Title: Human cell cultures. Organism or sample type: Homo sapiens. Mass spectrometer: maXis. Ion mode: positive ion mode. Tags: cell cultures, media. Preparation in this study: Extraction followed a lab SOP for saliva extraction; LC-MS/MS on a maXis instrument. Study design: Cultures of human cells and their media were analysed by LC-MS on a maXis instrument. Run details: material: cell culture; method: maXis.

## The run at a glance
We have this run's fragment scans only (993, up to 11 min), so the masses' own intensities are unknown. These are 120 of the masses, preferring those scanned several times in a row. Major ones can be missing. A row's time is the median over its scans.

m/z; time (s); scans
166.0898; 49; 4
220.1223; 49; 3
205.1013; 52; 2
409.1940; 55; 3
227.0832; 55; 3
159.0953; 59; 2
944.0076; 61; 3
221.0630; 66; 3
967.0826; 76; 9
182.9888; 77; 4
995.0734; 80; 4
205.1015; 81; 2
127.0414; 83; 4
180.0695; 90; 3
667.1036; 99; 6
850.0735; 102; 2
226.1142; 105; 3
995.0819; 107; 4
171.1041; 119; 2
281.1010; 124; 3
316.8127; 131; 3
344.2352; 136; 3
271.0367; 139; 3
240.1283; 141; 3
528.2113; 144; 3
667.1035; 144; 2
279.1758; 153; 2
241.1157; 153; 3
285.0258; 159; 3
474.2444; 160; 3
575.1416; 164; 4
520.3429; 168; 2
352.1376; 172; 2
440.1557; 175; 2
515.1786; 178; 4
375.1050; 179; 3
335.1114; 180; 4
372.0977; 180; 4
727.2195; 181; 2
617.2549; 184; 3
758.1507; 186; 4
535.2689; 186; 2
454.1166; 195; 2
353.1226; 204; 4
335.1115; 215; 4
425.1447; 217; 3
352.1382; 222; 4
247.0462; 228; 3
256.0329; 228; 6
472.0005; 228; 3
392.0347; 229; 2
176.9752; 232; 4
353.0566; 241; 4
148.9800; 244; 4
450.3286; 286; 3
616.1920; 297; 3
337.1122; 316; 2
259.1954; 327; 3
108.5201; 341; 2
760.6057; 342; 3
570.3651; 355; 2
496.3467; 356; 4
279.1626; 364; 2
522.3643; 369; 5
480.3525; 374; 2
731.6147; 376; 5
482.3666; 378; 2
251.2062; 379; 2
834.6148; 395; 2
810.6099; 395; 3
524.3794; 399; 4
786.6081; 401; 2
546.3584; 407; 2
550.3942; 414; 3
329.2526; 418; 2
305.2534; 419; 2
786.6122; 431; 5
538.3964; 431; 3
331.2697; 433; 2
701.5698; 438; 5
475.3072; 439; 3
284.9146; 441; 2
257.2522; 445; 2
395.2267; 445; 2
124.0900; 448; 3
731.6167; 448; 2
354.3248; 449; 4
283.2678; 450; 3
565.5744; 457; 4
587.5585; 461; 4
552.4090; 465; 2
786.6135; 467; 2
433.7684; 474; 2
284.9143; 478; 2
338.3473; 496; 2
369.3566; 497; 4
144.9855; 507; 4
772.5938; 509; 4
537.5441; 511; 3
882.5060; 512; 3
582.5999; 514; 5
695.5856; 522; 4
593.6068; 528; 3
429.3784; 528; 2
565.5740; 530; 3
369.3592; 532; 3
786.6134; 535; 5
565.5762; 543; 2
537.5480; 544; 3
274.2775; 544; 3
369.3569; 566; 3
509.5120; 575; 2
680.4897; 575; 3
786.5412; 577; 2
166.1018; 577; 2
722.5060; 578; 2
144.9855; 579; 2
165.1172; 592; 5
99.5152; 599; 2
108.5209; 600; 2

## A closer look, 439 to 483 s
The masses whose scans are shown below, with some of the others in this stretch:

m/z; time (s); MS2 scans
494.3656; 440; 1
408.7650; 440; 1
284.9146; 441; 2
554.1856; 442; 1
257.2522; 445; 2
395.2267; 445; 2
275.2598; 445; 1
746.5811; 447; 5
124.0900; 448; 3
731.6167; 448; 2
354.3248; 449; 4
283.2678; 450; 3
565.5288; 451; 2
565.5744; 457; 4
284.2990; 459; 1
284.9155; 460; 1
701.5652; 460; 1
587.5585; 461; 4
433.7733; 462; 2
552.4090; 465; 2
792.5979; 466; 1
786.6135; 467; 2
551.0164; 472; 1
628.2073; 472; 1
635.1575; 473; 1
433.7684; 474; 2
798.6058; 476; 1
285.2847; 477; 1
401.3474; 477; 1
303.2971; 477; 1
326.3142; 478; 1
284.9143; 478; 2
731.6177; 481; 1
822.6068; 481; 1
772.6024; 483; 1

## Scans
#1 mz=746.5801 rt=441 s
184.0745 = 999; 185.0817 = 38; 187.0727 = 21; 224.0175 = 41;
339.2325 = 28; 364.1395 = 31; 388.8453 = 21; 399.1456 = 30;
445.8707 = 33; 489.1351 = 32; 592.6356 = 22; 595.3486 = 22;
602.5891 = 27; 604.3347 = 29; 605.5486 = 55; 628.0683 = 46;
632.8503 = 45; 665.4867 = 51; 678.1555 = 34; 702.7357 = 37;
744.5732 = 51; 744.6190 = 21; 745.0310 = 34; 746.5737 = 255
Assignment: C41H81NO8P+; most likely C41H80NO8P as [M+H]+. No structure assigned. Estimated probability 1.00. Class: Glycerophospholipids.
Assigned peaks:
  m/z 665.4867 C39H70O6P+
  m/z 746.5737 precursor

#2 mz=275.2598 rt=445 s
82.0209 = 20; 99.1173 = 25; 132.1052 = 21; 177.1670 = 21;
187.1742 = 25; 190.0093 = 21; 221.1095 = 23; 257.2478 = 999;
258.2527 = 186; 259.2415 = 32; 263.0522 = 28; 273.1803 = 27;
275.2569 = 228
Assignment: Best ion formula, uncertain: C16H35O3+. Another ion of the same compound would help confirm this. Estimated probability 0.58.
Assigned peaks:
  m/z 257.2478 C16H33O2+ (loss of H2O)
  m/z 275.2569 precursor

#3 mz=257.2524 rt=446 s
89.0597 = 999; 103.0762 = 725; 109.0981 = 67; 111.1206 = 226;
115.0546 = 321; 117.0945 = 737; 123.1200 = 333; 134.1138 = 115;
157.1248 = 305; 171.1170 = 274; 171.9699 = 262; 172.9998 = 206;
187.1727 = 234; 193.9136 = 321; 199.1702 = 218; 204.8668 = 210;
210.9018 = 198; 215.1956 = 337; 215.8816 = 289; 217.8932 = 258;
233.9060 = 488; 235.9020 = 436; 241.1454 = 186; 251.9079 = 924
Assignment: Best ion formula, uncertain: C16H33O2+. A better scan would help confirm this.

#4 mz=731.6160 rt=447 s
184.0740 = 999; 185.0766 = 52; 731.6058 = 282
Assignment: The ion is C41H84N2O6P+. Estimated probability 1.00. Class: Sphingolipids.
Assigned peaks:
  m/z 184.0740 C5H15NO4P+
  m/z 731.6058 precursor

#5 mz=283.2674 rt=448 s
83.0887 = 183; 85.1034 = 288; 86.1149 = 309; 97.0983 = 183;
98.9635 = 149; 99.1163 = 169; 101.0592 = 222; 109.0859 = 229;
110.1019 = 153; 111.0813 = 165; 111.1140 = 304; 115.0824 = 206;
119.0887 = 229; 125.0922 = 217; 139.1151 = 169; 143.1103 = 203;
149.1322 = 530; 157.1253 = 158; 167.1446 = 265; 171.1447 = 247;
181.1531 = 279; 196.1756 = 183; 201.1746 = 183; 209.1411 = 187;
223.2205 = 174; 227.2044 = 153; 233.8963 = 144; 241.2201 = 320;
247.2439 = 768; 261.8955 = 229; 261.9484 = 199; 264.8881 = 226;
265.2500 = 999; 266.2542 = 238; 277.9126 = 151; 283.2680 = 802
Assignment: Neutral losses: 2 H2O to 247.2439, C3H6 to 241.2201, C4H8 to 227.2044. Small ions: 85.1034 C6H13+. Formula: undetermined. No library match.

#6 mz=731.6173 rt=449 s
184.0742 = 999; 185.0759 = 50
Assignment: The ion is C41H84N2O6P+. Estimated probability 1.00. Class: Sphingolipids.
Assigned peaks:
  m/z 184.0742 C5H15NO4P+

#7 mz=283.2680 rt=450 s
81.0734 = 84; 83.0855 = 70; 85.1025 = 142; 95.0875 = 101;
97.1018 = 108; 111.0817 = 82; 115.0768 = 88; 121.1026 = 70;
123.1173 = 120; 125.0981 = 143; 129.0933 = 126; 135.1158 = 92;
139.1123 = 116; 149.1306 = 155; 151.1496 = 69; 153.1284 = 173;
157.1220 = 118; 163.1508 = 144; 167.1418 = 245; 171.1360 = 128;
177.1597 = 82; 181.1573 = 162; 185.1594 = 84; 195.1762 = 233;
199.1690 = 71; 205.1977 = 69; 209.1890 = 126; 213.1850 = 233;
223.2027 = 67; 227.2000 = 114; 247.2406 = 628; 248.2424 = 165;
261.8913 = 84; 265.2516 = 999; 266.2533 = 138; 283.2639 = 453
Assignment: The ion is C18H35O2+. Estimated probability 1.00.
Assigned peaks:
  m/z 83.0855 C6H11+
  m/z 85.1025 C6H13+
  m/z 95.0875 C7H11+
  m/z 97.1018 C7H13+
  m/z 111.0817 C7H11O+
  m/z 115.0768 C6H11O2+
  m/z 121.1026 C9H13+
  m/z 123.1173 C9H15+
  m/z 125.0981 C8H13O+
  m/z 129.0933 C7H13O2+
  m/z 135.1158 C10H15+
  m/z 139.1123 C9H15O+
  m/z 151.1496 C11H19+
  m/z 153.1284 C10H17O+
  m/z 157.1220 C9H17O2+
  m/z 195.1762 C13H23O+ (loss of C5H12O)
  m/z 199.1690 C12H23O2+ (loss of C6H12)
  m/z 205.1977 C15H25+
  m/z 209.1890 C14H25O+ (loss of C4H10O)
  m/z 213.1850 C13H25O2+ (loss of C5H10)
  m/z 227.2000 C14H27O2+ (loss of C4H8)
  m/z 247.2406 C18H31+ (loss of 2 H2O)
  m/z 265.2516 C18H33O+ (loss of H2O)
  m/z 283.2639 precursor

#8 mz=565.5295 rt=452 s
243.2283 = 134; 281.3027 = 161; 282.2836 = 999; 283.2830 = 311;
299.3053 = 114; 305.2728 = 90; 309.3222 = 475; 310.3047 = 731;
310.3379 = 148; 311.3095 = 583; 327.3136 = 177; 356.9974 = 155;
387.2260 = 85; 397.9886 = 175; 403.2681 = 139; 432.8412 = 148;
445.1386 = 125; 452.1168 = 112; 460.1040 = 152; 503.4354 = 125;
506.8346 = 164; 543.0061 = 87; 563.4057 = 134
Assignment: Best ion formula, uncertain: C36H69O4+. A better scan would help confirm this. Some main peaks are unassigned, so the spectrum may be mixed.

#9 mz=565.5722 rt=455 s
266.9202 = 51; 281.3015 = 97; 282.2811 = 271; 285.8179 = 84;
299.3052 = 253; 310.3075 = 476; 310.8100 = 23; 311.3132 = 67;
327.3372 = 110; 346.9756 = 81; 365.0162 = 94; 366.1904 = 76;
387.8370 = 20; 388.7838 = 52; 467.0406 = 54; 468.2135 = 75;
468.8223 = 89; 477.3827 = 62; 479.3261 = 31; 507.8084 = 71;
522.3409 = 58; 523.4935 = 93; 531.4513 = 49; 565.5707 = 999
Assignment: The ion is C36H73N2O2+. A better scan would help confirm this.

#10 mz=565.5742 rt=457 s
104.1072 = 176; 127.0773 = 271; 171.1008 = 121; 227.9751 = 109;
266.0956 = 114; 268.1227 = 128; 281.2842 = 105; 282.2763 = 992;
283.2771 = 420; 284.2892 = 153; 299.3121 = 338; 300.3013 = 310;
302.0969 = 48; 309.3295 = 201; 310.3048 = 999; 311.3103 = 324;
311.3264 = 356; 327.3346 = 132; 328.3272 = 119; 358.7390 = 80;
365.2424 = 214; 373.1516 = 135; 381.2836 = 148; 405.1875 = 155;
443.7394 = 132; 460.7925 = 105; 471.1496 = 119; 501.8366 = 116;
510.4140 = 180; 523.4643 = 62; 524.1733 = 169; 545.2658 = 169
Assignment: The ion is C36H73N2O2+. A better scan would help confirm this. Some main peaks are unassigned, so the spectrum may be mixed.

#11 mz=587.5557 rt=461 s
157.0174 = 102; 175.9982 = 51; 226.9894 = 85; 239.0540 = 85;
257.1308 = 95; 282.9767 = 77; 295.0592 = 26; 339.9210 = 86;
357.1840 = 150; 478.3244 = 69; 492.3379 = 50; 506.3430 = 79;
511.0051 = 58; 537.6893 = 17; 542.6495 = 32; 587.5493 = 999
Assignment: The ion is C36H72N2NaO2+. Another ion of the same compound would help confirm this.

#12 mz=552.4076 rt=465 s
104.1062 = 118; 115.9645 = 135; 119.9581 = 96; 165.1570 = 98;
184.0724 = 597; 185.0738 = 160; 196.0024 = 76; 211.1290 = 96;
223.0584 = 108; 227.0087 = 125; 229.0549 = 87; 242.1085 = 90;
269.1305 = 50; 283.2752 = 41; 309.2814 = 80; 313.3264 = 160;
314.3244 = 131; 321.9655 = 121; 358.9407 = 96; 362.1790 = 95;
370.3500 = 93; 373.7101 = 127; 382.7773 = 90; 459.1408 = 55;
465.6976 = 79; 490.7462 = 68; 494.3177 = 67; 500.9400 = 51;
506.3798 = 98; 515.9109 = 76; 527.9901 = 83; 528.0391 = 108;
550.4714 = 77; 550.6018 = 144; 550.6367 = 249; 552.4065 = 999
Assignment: lysophosphatidylcholine; LPC 20:0; C28H58NO7P; [M+H]+. The spectrum gives chain length, not branching or attachment site.
Assigned peaks:
  m/z 104.1062 C5H14NO+
  m/z 184.0724 C5H15NO4P+
  m/z 269.1305 C14H22O3P+
  m/z 309.2814 C20H37O2+
  m/z 370.3500 C26H44N+
  m/z 552.4065 precursor

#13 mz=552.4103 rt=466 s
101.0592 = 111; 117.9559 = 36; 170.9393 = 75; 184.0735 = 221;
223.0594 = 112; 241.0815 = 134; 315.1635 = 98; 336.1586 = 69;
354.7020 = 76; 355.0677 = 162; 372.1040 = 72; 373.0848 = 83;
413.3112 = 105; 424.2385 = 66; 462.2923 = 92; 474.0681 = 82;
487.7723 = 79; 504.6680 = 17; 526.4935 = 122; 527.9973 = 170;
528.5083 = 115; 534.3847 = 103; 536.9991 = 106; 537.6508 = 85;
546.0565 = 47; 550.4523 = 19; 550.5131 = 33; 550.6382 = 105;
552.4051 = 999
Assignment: Best ion formula, uncertain: C28H59NO7P+. A better scan would help confirm this.

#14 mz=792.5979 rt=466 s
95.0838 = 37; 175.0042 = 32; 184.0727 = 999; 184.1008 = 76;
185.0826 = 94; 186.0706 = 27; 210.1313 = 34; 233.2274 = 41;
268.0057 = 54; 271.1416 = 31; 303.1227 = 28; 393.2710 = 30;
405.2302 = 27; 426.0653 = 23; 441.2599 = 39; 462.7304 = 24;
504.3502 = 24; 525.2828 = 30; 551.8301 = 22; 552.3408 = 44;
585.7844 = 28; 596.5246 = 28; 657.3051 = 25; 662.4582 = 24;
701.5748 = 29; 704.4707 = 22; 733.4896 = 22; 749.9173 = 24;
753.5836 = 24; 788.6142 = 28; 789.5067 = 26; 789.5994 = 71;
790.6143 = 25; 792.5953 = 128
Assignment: ether phosphatidylcholine; PC O-38:6; C46H82NO7P; [M+H]+. Only the total of carbons and double bonds is known.
Assigned peaks:
  m/z 184.0727 C5H15NO4P+
  m/z 185.0826 C9H13O4+
  m/z 233.2274 C17H29+
  m/z 792.5953 precursor

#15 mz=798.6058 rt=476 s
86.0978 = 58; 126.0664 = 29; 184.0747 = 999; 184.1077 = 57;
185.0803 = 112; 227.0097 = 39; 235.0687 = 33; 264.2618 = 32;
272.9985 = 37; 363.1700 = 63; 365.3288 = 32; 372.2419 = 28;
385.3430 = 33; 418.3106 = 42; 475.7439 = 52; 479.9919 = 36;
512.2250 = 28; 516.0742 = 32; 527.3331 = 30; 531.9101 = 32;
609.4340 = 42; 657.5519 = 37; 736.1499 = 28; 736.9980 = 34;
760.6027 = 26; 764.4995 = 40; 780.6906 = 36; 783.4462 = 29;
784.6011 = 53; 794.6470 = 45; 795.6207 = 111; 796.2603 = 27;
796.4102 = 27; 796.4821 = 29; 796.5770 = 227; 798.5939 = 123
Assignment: Best ion formula, uncertain: C45H85NO8P+. Estimated probability 0.74. Class: Glycerophospholipids.
Assigned peaks:
  m/z 86.0978 C5H12N+

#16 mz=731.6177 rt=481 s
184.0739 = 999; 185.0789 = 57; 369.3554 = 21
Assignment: The ion is C41H84N2O6P+. Estimated probability 1.00. Class: Sphingolipids.
Assigned peaks:
  m/z 184.0739 C5H15NO4P+

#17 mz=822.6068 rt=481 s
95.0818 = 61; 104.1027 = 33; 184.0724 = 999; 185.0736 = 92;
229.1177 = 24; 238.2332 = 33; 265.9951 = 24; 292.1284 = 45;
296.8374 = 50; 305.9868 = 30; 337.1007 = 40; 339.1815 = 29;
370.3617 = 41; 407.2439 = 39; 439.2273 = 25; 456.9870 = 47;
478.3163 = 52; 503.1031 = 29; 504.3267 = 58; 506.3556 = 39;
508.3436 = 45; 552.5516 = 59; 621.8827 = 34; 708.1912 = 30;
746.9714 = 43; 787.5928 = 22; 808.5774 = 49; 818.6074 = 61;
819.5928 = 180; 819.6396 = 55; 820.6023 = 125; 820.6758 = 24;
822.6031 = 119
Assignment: The ion is C47H85NO8P+. Estimated probability 0.97. Class: Glycerophospholipids.
Assigned peaks:
  m/z 184.0724 C5H15NO4P+
  m/z 504.3267 C29H47NO4P+
  m/z 508.3436 C25H51NO7P+
  m/z 552.5516 C39H70N+
  m/z 822.6031 precursor

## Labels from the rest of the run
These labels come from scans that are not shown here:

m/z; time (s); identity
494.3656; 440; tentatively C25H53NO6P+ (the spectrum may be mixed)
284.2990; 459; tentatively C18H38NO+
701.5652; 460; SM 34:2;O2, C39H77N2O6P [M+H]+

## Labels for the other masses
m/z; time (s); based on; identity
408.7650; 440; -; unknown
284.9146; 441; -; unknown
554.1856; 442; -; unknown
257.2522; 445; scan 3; tentatively C16H33O2+
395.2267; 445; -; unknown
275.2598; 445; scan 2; tentatively C16H35O3+
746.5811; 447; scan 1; probably C41H80NO8P [M+H]+
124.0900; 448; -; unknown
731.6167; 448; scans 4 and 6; C41H84N2O6P+
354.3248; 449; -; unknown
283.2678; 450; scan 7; C18H35O2+
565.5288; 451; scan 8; tentatively C36H69O4+ (the spectrum may be mixed)
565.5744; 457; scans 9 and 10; probably C36H73N2O2+
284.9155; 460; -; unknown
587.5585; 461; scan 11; probably C36H72N2NaO2+
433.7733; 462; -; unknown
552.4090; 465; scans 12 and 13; LPC 20:0, C28H58NO7P [M+H]+
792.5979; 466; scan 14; PC O-38:6, C46H82NO7P [M+H]+
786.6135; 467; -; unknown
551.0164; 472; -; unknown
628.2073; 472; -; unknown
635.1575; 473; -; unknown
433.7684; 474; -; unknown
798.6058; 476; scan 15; tentatively C45H85NO8P+
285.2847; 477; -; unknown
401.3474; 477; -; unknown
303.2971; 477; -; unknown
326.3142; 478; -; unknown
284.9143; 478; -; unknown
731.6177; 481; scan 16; C41H84N2O6P+
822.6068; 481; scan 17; C47H85NO8P+
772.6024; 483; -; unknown